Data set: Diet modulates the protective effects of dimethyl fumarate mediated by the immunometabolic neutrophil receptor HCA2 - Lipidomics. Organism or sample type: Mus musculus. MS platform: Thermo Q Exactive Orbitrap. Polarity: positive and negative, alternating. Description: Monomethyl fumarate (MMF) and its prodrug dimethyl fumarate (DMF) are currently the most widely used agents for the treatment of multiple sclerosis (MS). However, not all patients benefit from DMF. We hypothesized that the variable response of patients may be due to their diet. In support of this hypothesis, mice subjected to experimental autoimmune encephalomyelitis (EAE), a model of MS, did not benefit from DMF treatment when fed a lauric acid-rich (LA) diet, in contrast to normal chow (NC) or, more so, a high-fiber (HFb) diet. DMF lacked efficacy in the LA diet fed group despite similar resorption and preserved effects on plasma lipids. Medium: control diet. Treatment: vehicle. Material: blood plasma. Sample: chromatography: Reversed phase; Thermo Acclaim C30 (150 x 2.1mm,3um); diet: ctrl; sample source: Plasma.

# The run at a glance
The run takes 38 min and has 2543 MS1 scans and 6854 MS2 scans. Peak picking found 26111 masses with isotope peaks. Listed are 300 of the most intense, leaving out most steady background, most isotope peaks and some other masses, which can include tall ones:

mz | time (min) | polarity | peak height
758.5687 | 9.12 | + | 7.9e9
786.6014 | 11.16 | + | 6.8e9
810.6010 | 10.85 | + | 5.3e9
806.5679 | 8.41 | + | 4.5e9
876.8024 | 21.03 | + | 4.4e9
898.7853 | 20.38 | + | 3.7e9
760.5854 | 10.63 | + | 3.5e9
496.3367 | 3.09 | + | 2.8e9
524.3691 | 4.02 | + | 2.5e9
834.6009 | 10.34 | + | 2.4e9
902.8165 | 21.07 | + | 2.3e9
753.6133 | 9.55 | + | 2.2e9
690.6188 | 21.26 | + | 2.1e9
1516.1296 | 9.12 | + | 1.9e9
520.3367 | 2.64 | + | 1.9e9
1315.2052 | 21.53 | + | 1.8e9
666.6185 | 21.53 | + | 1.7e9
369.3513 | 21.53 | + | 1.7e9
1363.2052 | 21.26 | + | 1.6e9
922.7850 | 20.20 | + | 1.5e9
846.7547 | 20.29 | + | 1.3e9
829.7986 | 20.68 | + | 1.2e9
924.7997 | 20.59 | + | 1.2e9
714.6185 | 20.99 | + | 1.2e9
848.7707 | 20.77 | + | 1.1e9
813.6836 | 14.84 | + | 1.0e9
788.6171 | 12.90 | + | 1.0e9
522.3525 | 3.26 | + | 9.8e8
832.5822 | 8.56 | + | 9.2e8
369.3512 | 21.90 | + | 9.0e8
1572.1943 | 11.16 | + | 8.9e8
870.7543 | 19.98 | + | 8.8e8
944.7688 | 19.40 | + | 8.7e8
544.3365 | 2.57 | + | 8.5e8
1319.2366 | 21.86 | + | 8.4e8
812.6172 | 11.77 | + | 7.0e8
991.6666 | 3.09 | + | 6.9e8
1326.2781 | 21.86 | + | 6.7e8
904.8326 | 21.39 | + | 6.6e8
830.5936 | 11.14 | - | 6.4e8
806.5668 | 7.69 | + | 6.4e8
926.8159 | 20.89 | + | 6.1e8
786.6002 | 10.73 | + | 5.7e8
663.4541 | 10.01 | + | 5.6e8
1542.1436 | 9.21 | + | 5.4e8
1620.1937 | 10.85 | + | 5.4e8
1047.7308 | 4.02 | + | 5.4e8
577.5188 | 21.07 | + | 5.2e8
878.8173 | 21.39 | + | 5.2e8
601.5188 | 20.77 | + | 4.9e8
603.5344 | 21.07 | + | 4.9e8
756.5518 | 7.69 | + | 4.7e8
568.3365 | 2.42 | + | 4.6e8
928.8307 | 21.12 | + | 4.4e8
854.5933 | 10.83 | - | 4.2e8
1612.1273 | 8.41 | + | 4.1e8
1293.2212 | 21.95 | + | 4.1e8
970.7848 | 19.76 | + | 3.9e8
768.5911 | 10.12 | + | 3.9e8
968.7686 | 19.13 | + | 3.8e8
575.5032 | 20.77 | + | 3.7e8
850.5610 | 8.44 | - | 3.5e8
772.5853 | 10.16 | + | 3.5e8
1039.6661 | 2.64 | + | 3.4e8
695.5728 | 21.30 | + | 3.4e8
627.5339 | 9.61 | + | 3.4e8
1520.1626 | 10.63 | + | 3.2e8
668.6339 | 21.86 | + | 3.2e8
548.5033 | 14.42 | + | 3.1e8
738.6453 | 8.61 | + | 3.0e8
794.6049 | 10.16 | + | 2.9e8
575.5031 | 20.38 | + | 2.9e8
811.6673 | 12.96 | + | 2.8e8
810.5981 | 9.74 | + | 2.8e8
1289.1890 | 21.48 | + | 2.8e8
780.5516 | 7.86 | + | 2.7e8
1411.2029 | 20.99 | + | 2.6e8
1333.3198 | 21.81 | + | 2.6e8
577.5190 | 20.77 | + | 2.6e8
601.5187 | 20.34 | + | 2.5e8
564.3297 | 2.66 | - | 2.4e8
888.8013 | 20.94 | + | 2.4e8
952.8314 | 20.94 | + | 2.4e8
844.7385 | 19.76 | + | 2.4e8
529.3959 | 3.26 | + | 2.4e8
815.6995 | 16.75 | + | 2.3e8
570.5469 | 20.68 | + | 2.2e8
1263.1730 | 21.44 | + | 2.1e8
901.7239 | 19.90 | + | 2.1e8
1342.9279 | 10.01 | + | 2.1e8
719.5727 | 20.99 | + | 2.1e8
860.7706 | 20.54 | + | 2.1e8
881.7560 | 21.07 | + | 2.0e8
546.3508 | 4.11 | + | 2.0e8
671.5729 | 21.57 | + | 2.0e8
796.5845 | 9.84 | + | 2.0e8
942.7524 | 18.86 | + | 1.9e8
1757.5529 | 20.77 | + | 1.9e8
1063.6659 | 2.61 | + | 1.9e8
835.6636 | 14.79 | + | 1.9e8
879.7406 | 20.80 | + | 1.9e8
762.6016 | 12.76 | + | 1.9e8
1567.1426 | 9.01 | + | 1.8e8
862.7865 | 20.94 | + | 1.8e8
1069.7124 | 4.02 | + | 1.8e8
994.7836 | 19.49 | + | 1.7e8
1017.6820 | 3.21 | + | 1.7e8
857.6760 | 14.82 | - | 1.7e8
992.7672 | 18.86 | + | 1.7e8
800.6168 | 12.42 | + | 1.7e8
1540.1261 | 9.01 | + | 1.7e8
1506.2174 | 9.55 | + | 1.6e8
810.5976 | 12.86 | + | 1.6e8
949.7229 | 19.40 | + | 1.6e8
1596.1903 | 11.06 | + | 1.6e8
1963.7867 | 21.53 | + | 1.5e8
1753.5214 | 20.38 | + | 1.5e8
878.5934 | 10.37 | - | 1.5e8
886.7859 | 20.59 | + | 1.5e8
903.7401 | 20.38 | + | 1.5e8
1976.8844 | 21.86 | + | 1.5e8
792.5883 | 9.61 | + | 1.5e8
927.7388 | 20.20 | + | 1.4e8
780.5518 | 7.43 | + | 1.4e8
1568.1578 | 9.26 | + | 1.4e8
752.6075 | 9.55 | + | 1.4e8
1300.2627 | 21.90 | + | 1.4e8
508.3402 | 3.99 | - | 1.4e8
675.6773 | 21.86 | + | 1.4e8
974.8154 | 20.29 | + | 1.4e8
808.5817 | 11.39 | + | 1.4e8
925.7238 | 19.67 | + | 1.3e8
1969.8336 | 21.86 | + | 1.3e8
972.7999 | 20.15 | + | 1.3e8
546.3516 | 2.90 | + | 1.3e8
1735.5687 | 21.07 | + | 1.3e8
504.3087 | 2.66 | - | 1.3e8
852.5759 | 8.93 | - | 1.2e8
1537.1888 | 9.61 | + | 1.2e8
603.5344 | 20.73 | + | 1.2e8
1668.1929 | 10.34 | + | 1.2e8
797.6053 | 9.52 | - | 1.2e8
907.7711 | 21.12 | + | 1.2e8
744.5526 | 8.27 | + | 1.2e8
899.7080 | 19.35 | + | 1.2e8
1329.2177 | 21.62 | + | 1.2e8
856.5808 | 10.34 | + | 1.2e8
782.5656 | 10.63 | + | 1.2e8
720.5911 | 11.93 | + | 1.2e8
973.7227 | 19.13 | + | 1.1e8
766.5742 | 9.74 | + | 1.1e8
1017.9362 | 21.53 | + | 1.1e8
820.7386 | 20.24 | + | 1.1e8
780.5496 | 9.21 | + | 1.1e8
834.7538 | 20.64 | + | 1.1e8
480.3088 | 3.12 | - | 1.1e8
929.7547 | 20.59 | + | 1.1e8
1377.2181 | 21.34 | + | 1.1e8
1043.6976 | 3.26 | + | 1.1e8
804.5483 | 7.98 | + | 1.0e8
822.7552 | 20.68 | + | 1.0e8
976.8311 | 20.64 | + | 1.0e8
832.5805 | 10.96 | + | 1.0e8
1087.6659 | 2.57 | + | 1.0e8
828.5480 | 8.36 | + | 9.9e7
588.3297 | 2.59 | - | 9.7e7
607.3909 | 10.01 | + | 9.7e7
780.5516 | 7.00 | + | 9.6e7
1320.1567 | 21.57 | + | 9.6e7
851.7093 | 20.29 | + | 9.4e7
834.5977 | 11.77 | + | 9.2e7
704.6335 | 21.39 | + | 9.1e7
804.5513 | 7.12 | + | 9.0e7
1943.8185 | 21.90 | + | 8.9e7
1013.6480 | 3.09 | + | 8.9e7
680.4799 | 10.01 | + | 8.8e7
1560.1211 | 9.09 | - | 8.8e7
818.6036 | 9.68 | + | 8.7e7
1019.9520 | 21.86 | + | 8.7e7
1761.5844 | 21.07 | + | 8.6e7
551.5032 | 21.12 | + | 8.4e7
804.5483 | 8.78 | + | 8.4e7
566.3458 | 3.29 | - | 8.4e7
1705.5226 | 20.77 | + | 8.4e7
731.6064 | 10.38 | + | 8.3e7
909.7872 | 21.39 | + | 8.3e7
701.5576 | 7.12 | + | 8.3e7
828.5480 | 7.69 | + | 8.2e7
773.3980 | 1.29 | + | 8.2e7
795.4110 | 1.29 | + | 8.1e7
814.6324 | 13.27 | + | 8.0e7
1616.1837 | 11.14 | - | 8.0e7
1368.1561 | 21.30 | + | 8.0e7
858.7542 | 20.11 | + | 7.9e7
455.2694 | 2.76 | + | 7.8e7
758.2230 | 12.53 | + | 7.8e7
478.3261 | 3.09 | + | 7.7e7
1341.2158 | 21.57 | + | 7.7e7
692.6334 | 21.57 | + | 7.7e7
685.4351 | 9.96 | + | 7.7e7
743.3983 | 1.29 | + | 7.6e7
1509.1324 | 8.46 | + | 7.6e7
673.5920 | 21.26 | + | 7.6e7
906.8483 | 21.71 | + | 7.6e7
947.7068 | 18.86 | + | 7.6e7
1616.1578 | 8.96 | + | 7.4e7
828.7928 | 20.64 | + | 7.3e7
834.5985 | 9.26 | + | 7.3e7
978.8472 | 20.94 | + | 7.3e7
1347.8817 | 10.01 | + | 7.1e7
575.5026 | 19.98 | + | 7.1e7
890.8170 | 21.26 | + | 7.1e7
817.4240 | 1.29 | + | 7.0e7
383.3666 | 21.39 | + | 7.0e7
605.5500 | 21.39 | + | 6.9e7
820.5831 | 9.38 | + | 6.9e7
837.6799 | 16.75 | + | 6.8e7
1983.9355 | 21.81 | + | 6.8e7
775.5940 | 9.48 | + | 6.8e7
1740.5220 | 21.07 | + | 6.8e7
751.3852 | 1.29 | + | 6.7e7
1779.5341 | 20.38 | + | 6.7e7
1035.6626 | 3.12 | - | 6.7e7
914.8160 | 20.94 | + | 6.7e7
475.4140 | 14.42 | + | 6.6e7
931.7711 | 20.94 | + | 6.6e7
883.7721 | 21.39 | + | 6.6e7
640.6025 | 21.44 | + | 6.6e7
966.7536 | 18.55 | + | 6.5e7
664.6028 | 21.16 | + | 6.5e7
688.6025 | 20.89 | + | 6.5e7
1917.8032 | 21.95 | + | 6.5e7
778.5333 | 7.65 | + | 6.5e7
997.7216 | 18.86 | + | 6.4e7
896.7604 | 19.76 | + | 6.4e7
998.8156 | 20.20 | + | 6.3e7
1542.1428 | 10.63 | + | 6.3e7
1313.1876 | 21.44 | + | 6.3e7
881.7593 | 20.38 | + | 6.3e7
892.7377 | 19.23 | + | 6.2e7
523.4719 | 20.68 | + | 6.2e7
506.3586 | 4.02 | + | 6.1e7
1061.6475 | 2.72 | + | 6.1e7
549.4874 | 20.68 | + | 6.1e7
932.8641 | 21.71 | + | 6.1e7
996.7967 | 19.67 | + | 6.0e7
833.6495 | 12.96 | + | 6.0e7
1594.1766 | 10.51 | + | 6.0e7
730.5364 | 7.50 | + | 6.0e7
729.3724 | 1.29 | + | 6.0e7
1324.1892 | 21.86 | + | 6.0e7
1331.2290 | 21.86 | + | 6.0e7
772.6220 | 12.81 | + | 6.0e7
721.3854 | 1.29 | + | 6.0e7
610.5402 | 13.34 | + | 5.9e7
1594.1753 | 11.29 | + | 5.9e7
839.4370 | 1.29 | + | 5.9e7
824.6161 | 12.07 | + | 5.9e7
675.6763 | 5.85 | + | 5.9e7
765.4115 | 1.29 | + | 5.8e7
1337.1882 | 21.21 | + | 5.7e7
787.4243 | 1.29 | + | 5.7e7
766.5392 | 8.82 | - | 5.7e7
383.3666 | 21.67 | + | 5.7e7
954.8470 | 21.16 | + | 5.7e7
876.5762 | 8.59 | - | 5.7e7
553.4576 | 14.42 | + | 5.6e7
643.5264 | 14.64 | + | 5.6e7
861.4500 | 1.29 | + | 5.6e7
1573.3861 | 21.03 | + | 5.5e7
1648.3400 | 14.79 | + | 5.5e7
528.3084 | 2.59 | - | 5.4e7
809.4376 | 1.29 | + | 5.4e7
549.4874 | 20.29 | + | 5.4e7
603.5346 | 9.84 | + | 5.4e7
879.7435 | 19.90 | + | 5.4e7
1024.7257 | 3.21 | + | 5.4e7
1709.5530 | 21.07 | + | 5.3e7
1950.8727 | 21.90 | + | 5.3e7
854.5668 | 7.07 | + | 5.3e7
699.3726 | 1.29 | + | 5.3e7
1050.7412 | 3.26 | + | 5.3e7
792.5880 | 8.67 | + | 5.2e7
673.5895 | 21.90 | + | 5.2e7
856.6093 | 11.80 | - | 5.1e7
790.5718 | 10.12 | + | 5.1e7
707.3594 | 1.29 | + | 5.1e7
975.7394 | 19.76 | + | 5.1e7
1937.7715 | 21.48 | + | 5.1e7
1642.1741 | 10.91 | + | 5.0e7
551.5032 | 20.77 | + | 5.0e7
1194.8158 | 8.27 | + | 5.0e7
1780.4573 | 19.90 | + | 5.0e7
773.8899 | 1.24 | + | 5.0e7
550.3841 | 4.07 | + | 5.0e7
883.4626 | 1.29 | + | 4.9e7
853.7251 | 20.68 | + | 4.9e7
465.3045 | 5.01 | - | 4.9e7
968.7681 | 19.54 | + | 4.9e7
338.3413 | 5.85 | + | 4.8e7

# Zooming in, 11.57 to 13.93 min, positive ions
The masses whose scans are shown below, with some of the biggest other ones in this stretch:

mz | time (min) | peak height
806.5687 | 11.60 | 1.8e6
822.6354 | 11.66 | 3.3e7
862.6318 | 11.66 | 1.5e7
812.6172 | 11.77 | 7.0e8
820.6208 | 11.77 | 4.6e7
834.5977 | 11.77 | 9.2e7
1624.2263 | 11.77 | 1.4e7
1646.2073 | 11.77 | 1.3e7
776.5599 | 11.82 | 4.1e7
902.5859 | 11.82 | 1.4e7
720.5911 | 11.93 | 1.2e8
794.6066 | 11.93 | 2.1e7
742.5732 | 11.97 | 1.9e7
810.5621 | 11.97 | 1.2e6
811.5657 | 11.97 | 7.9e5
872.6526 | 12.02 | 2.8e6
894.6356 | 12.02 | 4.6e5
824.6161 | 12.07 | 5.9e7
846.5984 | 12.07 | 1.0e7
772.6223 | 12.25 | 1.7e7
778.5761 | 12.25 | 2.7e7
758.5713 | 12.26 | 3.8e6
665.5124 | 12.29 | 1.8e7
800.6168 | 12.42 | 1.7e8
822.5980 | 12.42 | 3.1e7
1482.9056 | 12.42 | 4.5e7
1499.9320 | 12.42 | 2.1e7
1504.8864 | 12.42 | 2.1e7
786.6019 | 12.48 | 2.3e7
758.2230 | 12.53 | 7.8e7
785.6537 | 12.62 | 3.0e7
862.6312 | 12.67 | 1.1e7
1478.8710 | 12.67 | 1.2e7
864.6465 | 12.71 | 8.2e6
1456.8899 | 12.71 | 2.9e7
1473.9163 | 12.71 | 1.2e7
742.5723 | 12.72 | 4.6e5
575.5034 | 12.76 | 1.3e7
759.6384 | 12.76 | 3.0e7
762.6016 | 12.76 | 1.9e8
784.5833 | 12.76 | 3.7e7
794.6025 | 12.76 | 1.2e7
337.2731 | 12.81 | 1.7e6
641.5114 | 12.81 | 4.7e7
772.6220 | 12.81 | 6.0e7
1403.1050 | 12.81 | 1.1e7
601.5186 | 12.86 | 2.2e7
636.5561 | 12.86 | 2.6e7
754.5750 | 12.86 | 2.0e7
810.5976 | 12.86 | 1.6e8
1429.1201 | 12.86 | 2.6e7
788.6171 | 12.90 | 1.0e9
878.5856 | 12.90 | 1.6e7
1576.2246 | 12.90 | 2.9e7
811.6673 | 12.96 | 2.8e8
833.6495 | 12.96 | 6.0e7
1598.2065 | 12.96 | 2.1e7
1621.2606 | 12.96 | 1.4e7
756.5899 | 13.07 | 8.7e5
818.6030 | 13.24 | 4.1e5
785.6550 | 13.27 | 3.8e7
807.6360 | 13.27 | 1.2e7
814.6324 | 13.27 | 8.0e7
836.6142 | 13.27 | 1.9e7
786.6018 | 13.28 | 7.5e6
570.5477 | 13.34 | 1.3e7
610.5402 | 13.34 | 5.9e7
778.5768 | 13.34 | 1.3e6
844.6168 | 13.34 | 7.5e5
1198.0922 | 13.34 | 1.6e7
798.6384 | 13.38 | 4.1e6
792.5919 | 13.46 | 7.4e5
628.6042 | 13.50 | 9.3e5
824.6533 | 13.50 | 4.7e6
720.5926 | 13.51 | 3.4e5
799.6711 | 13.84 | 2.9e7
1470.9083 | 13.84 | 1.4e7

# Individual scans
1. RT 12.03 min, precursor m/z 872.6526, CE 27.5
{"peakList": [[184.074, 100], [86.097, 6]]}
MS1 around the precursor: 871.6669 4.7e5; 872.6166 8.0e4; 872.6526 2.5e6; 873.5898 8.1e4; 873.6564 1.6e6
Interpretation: Likely the lipid PC O-44:8 (C52H90NO7P, [M+H]+). A better scan would help confirm this. Estimated probability 0.78.
Peaks:
m/z 86.097 C5H12N+
m/z 184.074 C5H15NO4P+

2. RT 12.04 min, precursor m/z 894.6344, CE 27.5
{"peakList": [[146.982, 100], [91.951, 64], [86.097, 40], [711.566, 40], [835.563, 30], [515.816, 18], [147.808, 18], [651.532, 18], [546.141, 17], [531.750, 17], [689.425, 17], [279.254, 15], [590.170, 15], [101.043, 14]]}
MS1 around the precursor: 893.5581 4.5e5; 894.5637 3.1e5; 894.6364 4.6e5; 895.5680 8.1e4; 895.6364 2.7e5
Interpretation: Comes out with scan 1, and the two masses fit one molecule, C52H90NO7P, as [M+H]+ there and [M+Na]+ here. Likely the lipid PC O-44:8 (C52H90NO7P, [M+Na]+). Another ion of the same compound would help confirm this. Estimated probability 0.78.
Peaks:
m/z 86.097 C5H12N+
m/z 146.982 C2H5NaO4P+
m/z 835.563 C49H81NaO7P+ loss of C3H9N

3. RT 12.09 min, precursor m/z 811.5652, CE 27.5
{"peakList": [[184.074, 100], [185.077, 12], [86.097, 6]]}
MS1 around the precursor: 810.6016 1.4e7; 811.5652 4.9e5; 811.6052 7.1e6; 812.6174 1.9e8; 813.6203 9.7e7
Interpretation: Ion formula probably C45H81NO9P+. The spectrum may be mixed.

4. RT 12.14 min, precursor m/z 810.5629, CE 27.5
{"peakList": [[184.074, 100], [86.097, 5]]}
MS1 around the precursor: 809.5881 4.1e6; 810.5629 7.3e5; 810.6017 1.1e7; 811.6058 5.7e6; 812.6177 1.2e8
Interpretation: Likely formula C45H80NO9P ([M+H]+, ion C45H81NO9P+). Estimated probability 0.72. The spectrum may be mixed.
Peaks:
m/z 86.097 C5H12N+
m/z 184.074 C5H15NO4P+

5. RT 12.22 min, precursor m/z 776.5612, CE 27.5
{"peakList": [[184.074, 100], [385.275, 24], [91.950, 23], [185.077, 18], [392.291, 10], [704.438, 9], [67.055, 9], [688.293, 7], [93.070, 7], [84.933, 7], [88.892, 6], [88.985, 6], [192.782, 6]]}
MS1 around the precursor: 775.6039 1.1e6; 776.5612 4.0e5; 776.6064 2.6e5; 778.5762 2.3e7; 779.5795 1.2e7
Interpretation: Ion formula probably C43H80NNaO7P+. Another ion of the same compound would help confirm this. Estimated probability 0.64.
Peaks:
m/z 67.055 C5H7+
m/z 93.070 C7H9+

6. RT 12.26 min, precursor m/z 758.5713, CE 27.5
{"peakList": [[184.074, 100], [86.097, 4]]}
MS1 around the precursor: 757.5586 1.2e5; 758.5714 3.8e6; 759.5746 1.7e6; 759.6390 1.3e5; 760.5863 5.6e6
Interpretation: [M+H]+ of PC 34:2, C42H80NO8P. Estimated probability 0.99.
Peaks:
m/z 184.074 C5H15NO4P+

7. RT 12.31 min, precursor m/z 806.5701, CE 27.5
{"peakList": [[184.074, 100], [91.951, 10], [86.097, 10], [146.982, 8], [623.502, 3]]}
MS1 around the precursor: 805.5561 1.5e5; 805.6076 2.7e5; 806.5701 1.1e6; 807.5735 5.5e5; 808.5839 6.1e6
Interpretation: [M+H]+ of PC 38:6, C46H80NO8P. Estimated probability 0.93.
Peaks:
m/z 86.097 C5H12N+
m/z 184.074 C5H15NO4P+

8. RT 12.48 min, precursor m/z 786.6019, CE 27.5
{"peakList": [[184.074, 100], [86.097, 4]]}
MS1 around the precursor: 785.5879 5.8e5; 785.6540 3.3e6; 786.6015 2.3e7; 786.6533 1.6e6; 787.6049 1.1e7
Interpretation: Composition C44H85NO8P+; not identified further. Estimated probability 1.00. Class: Glycerophospholipids.
Peaks:
m/z 184.074 C5H15NO4P+

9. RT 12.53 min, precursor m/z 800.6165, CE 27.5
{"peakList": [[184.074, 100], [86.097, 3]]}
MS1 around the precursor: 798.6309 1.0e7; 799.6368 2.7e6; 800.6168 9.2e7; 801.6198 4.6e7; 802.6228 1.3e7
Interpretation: Likely formula C45H86NO8P ([M+H]+, ion C45H87NO8P+). Estimated probability 0.98. Class: Glycerophospholipids.
Peaks:
m/z 184.074 C5H15NO4P+

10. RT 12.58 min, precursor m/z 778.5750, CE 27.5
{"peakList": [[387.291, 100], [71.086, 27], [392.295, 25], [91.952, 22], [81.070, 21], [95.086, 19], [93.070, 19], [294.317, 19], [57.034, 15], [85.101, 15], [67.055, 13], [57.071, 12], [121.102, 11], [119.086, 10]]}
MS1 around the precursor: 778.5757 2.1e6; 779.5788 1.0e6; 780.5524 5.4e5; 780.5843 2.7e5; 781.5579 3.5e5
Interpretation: Composition C45H81NO7P+; not identified further. Estimated probability 1.00. Class: Glycerophospholipids.
Peaks:
m/z 57.034 C3H5O+
m/z 57.071 C4H9+
m/z 67.055 C5H7+
m/z 71.086 C5H11+
m/z 81.070 C6H9+
m/z 85.101 C6H13+
m/z 93.070 C7H9+
m/z 95.086 C7H11+
m/z 119.086 C9H11+
m/z 121.102 C9H13+
m/z 294.317 C20H40N+
m/z 387.291 C25H39O3+

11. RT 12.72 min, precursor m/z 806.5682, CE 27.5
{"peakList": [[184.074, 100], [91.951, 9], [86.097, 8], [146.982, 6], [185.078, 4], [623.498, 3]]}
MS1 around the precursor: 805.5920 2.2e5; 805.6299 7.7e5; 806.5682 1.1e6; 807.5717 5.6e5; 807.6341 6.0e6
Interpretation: [M+H]+ of PC 38:6, C46H80NO8P. Estimated probability 0.93.
Peaks:
m/z 86.097 C5H12N+
m/z 184.074 C5H15NO4P+

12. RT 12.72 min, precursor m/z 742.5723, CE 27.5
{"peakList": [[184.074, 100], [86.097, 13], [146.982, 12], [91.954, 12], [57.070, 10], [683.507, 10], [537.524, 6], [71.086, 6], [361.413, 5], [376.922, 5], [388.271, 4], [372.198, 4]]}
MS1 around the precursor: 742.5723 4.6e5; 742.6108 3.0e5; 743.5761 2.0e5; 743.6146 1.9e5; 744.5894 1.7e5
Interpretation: Likely formula C42H80NO7P ([M+H]+, ion C42H81NO7P+). Estimated probability 0.95. Class: Glycerophospholipids.
Peaks:
m/z 57.070 C4H9+
m/z 71.086 C5H11+
m/z 86.097 C5H12N+
m/z 184.074 C5H15NO4P+
m/z 537.524 C35H69O3+
m/z 683.507 C39H72O7P+ loss of C3H9N

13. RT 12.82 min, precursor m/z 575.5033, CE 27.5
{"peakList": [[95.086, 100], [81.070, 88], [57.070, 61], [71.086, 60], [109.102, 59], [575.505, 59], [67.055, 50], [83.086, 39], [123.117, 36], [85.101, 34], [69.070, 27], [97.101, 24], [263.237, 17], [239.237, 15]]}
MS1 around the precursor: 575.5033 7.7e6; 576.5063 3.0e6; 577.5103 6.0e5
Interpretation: Likely formula C37H68O5 ([M+H-H2O]+, ion C37H67O4+). Estimated probability 0.95. Class: Glycerolipids.
Peaks:
m/z 57.070 C4H9+
m/z 67.055 C5H7+
m/z 69.070 C5H9+
m/z 71.086 C5H11+
m/z 81.070 C6H9+
m/z 83.086 C6H11+
m/z 85.101 C6H13+
m/z 95.086 C7H11+
m/z 97.101 C7H13+
m/z 109.102 C8H13+
m/z 123.117 C9H15+
m/z 239.237 C16H31O+
m/z 263.237 C18H31O+
m/z 575.505 precursor

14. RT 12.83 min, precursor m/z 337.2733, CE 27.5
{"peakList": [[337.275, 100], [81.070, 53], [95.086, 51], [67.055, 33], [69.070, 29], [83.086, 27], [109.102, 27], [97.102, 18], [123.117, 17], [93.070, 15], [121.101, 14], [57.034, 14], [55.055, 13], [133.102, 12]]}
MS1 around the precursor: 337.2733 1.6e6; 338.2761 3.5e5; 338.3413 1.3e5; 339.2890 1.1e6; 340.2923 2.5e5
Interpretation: Composition C21H37O3+; not identified further. Possibly formed in the source. Estimated probability 1.00.
Peaks:
m/z 55.055 C4H7+
m/z 57.034 C3H5O+
m/z 67.055 C5H7+
m/z 69.070 C5H9+
m/z 81.070 C6H9+
m/z 83.086 C6H11+
m/z 93.070 C7H9+
m/z 95.086 C7H11+
m/z 97.102 C7H13+
m/z 109.102 C8H13+
m/z 121.101 C9H13+
m/z 123.117 C9H15+
m/z 133.102 C10H13+
m/z 337.275 precursor

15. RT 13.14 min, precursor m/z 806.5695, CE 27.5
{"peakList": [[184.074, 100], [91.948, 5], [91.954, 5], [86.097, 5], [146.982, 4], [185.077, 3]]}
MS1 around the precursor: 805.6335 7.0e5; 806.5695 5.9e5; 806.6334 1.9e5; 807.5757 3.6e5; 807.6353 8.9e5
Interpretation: [M+H]+ of PC 38:6, C46H80NO8P. Estimated probability 0.93.
Peaks:
m/z 86.097 C5H12N+
m/z 184.074 C5H15NO4P+

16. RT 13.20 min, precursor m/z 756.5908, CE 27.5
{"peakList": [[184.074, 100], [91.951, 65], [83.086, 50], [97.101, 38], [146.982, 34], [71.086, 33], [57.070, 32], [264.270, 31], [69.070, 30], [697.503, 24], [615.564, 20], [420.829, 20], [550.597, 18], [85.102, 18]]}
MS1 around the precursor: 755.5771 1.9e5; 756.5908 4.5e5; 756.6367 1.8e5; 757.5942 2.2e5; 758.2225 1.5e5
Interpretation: Composition C41H84NNaO7P+; not identified further. Estimated probability 0.91. Class: Glycerophospholipids. Another ion of the same compound would help confirm this.
Peaks:
m/z 57.070 C4H9+
m/z 69.070 C5H9+
m/z 71.086 C5H11+
m/z 83.086 C6H11+
m/z 85.102 C6H13+
m/z 97.101 C7H13+
m/z 146.982 C2H5NaO4P+
m/z 264.270 C18H34N+
m/z 550.597 C37H76NO+

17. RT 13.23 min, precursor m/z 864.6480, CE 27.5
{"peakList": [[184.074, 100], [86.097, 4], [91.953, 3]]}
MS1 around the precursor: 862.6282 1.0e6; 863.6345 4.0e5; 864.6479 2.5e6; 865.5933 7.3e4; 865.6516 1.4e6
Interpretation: phosphatidylcholine; PC 42:5; C50H90NO8P; [M+H]+. Only the total of carbons and double bonds is known.
Peaks:
m/z 184.074 C5H15NO4P+

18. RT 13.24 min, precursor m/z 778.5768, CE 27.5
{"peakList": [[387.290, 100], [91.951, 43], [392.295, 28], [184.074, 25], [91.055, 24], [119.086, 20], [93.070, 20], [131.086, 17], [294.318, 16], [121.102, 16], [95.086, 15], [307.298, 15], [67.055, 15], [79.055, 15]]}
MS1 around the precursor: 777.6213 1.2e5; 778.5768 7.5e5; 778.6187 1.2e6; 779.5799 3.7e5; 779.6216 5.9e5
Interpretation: Composition C45H81NO7P+; not identified further. Estimated probability 0.94. Class: Glycerophospholipids.
Peaks:
m/z 67.055 C5H7+
m/z 79.055 C6H7+
m/z 91.055 C7H7+
m/z 93.070 C7H9+
m/z 95.086 C7H11+
m/z 119.086 C9H11+
m/z 121.102 C9H13+
m/z 131.086 C10H11+
m/z 184.074 C5H15NO4P+
m/z 294.318 C20H40N+
m/z 307.298 C21H39O+
m/z 387.290 C25H39O3+

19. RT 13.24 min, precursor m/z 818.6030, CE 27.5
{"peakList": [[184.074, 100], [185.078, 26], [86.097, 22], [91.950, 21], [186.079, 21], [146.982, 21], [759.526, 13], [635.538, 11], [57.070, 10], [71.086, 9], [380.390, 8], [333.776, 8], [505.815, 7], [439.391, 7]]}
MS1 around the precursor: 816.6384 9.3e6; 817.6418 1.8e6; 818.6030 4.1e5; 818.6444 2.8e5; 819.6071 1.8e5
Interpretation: [M+H]+ of PC O-40:7, C48H84NO7P. Estimated probability 0.96.
Peaks:
m/z 57.070 C4H9+
m/z 71.086 C5H11+
m/z 86.097 C5H12N+
m/z 184.074 C5H15NO4P+
m/z 380.390 C25H50NO+

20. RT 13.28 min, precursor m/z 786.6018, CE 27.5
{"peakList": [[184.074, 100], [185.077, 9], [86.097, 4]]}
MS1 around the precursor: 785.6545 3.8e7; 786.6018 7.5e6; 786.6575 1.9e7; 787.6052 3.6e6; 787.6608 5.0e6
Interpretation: Composition C44H85NO8P+; not identified further. Estimated probability 1.00. Class: Glycerophospholipids.
Peaks:
m/z 184.074 C5H15NO4P+

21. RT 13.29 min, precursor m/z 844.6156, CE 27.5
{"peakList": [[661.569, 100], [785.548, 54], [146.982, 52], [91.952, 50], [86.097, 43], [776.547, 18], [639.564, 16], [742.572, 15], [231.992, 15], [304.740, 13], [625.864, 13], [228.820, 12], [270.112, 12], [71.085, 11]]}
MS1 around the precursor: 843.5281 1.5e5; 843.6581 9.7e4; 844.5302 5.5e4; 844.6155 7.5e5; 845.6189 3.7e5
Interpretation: [M+Na]+ of PC O-40:5, C48H88NO7P. Another ion of the same compound would help confirm this. Estimated probability 0.91.
Peaks:
m/z 71.085 C5H11+
m/z 86.097 C5H12N+
m/z 146.982 C2H5NaO4P+
m/z 785.548 C45H79NaO7P+ loss of C3H9N

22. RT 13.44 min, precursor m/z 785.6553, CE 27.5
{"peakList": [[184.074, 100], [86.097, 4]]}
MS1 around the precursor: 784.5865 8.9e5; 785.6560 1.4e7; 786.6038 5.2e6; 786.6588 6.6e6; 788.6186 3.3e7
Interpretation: [M+H]+ of SM 40:2;O2, C45H89N2O6P. Estimated probability 0.96.
Peaks:
m/z 184.074 C5H15NO4P+

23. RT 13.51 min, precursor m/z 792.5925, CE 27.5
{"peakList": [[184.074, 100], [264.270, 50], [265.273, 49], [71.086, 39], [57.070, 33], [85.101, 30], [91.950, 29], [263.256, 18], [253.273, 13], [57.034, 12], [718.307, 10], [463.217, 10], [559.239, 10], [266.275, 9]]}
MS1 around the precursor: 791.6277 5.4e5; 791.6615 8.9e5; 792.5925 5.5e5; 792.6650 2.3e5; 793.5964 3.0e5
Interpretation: ether phosphatidylcholine; PC O-38:6; C46H82NO7P; [M+H]+.
Peaks:
m/z 57.034 C3H5O+
m/z 57.070 C4H9+
m/z 71.086 C5H11+
m/z 85.101 C6H13+
m/z 184.074 C5H15NO4P+
m/z 264.270 C18H34N+

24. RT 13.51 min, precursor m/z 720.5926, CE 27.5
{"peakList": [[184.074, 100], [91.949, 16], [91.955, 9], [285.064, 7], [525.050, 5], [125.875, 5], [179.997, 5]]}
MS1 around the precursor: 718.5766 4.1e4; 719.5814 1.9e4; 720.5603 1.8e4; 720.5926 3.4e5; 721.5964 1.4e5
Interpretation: [M+H]+ of PC O-32:0, C40H82NO7P (rule-based lipid annotation). Sum composition; the individual chains are not resolved.
Peaks:
m/z 184.074 C5H15NO4P+

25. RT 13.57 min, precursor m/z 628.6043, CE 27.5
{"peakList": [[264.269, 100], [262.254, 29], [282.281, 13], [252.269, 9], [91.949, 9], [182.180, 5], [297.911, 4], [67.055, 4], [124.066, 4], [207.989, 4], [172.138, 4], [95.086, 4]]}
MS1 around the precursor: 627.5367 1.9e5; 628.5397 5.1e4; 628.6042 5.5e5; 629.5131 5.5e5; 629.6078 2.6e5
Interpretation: [M+H-H2O]+ of Cer 18:1;O2/24:2, C42H79NO3 (rule-based lipid annotation).
Peaks:
m/z 67.055 C5H7+
m/z 252.269 C17H34N+
m/z 262.254 C18H32N+
m/z 264.269 C18H34N+
m/z 282.281 C18H36NO+

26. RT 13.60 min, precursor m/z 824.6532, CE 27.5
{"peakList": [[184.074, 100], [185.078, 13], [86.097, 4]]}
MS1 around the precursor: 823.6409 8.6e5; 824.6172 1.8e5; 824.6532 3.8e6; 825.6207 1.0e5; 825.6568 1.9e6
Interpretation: Level 3: PC O-40:4 | C48H90NO7P | [M+H]+.
Peaks:
m/z 184.074 C5H15NO4P+

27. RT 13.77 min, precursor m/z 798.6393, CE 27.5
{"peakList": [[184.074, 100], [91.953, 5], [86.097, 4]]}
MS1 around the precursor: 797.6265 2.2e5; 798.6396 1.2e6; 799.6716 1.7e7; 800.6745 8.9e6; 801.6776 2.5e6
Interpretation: ether phosphatidylcholine; PC O-38:3; C46H88NO7P; [M+H]+.
Peaks:
m/z 184.074 C5H15NO4P+

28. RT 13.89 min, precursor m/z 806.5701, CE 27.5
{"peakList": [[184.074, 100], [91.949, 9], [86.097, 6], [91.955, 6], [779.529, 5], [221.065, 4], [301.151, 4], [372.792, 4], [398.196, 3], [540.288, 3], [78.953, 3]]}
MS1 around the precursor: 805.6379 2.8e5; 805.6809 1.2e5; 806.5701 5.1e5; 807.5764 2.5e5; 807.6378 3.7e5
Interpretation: phosphatidylcholine; PC 38:6; C46H80NO8P; [M+H]+.
Peaks:
m/z 86.097 C5H12N+
m/z 184.074 C5H15NO4P+

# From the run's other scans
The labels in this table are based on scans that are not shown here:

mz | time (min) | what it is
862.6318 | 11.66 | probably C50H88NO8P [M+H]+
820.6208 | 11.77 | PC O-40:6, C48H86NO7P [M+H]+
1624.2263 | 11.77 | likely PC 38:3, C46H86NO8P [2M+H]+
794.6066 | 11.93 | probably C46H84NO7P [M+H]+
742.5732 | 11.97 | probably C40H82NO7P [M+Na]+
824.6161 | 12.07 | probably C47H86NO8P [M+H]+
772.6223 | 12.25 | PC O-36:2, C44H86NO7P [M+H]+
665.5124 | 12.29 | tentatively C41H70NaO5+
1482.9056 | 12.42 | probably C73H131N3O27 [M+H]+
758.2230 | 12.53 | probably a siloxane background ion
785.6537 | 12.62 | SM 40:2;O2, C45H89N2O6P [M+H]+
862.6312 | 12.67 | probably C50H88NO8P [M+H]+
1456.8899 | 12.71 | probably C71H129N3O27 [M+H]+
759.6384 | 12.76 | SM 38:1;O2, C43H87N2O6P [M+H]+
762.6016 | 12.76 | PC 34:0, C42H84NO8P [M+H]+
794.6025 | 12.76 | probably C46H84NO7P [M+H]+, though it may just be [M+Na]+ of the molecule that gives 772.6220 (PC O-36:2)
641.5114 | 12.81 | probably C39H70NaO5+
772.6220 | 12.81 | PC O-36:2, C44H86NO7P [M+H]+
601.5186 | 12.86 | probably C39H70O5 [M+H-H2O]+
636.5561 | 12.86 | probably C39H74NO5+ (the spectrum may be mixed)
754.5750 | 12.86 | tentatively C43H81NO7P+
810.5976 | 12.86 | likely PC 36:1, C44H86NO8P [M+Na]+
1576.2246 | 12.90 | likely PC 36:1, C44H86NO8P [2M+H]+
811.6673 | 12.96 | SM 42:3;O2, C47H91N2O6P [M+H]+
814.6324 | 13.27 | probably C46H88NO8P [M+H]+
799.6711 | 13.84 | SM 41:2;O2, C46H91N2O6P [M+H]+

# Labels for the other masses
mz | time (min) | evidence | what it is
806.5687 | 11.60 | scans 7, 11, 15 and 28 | PC 38:6, C46H80NO8P [M+H]+
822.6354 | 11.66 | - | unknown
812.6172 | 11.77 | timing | probably [M+H]+ of the molecule that gives 1624.2263 (likely PC 38:3)
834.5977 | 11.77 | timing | probably [M+Na]+ of the molecule that gives 1624.2263 (likely PC 38:3)
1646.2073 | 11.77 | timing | probably [2M+Na]+ of the molecule that gives 1624.2263 (likely PC 38:3)
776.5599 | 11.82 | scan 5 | tentatively C43H80NNaO7P+
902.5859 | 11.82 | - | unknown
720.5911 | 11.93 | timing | probably [M+H]+ of the molecule that gives 742.5732 (C40H82NO7P)
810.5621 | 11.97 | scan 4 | probably C45H80NO9P [M+H]+ (the spectrum may be mixed)
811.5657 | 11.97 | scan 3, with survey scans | probably an isotope peak of 810.5621
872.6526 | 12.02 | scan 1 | likely PC O-44:8, C52H90NO7P [M+H]+
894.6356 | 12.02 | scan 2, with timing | probably [M+Na]+ of the molecule that gives 872.6526 (likely PC O-44:8)
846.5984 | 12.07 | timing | probably [M+Na]+ of the molecule that gives 824.6161 (C47H86NO8P)
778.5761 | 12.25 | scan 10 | C45H81NO7P+
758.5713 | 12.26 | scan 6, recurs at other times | PC 34:2, C42H80NO8P [M+H]+ (perhaps background, or a peak's tail)
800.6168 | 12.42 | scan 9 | probably C45H86NO8P [M+H]+
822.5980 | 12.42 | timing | probably [M+Na]+ of the molecule that gives 800.6168 (C45H86NO8P)
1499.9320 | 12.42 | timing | probably [M+NH4]+ of the molecule that gives 1482.9056 (C73H131N3O27)
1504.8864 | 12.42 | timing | probably [M+Na]+ of the molecule that gives 1482.9056 (C73H131N3O27)
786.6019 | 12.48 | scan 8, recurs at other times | C44H85NO8P+ (perhaps background, or a peak's tail)
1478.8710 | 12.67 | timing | probably [M+Na]+ of the molecule that gives 1456.8899 (C71H129N3O27)
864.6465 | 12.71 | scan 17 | PC 42:5, C50H90NO8P [M+H]+
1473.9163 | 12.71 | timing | probably [M+NH4]+ of the molecule that gives 1456.8899 (C71H129N3O27)
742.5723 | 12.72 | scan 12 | probably C42H80NO7P [M+H]+
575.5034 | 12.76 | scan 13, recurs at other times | probably C37H68O5 [M+H-H2O]+ (perhaps background, or a peak's tail)
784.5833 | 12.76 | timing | probably [M+Na]+ of the molecule that gives 762.6016 (PC 34:0)
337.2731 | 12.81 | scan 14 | C21H37O3+
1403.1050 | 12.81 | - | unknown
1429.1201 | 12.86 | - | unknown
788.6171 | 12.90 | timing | probably [M+H]+ of the molecule that gives 810.5976 (likely PC 36:1)
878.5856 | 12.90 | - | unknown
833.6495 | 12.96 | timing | probably [M+Na]+ of the molecule that gives 811.6673 (SM 42:3;O2)
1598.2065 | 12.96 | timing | probably [2M+Na]+ of the molecule that gives 1576.2246 (likely PC 36:1)
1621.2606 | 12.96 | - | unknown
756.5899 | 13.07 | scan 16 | probably C41H84NNaO7P+
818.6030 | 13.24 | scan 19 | PC O-40:7, C48H84NO7P [M+H]+
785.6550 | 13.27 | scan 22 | SM 40:2;O2, C45H89N2O6P [M+H]+
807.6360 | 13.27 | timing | probably [M+Na]+ of the molecule that gives 785.6550 (SM 40:2;O2)
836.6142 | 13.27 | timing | probably [M+Na]+ of the molecule that gives 814.6324 (C46H88NO8P)
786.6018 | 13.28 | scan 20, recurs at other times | C44H85NO8P+ (perhaps background, or a peak's tail)
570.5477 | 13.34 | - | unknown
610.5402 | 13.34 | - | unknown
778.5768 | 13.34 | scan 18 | C45H81NO7P+
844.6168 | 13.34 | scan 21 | likely PC O-40:5, C48H88NO7P [M+Na]+
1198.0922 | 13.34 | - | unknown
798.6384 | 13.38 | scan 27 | PC O-38:3, C46H88NO7P [M+H]+
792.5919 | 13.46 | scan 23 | PC O-38:6, C46H82NO7P [M+H]+
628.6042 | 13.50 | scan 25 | Cer 18:1;O2/24:2, C42H79NO3 [M+H-H2O]+
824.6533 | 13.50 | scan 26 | PC O-40:4, C48H90NO7P [M+H]+
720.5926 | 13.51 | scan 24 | PC O-32:0, C40H82NO7P [M+H]+
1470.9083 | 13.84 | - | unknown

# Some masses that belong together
- At 11.77 min, 4 masses probably come from one molecule, likely PC 38:3 (C46H86NO8P): 1624.2263 [2M+H]+, 812.6172 [M+H]+, 834.5977 [M+Na]+ and 1646.2073 [2M+Na]+.
- At 11.97 min, 2 masses probably come from one molecule, C40H82NO7P: 742.5732 [M+Na]+ and 720.5911 [M+H]+.
- At 12.02 min, 2 masses probably come from one molecule, likely PC O-44:8 (C52H90NO7P): 872.6526 [M+H]+ and 894.6356 [M+Na]+.
- At 12.07 min, 2 masses probably come from one molecule, C47H86NO8P: 824.6161 [M+H]+ and 846.5984 [M+Na]+.
- At 12.42 min, 2 masses probably come from one molecule, C45H86NO8P: 800.6168 [M+H]+ and 822.5980 [M+Na]+.
- At 12.42 min, 3 masses probably come from one molecule, C73H131N3O27: 1482.9056 [M+H]+, 1504.8864 [M+Na]+ and 1499.9320 [M+NH4]+.
- At 12.71 min, 3 masses probably come from one molecule, C71H129N3O27: 1456.8899 [M+H]+, 1478.8710 [M+Na]+ and 1473.9163 [M+NH4]+.
- At 12.76 min, 2 masses probably come from one molecule, PC 34:0 (C42H84NO8P): 762.6016 [M+H]+ and 784.5833 [M+Na]+.
- At 12.86 min, 2 masses probably come from one molecule, likely PC 36:1 (C44H86NO8P): 810.5976 [M+Na]+ and 788.6171 [M+H]+.
- At 12.90 min, 2 masses probably come from one molecule, likely PC 36:1 (C44H86NO8P): 1576.2246 [2M+H]+ and 1598.2065 [2M+Na]+.
- At 12.96 min, 2 masses probably come from one molecule, SM 42:3;O2 (C47H91N2O6P): 811.6673 [M+H]+ and 833.6495 [M+Na]+.
- At 13.27 min, 2 masses probably come from one molecule, SM 40:2;O2 (C45H89N2O6P): 785.6550 [M+H]+ and 807.6360 [M+Na]+.
- At 13.27 min, 2 masses probably come from one molecule, C46H88NO8P: 814.6324 [M+H]+ and 836.6142 [M+Na]+.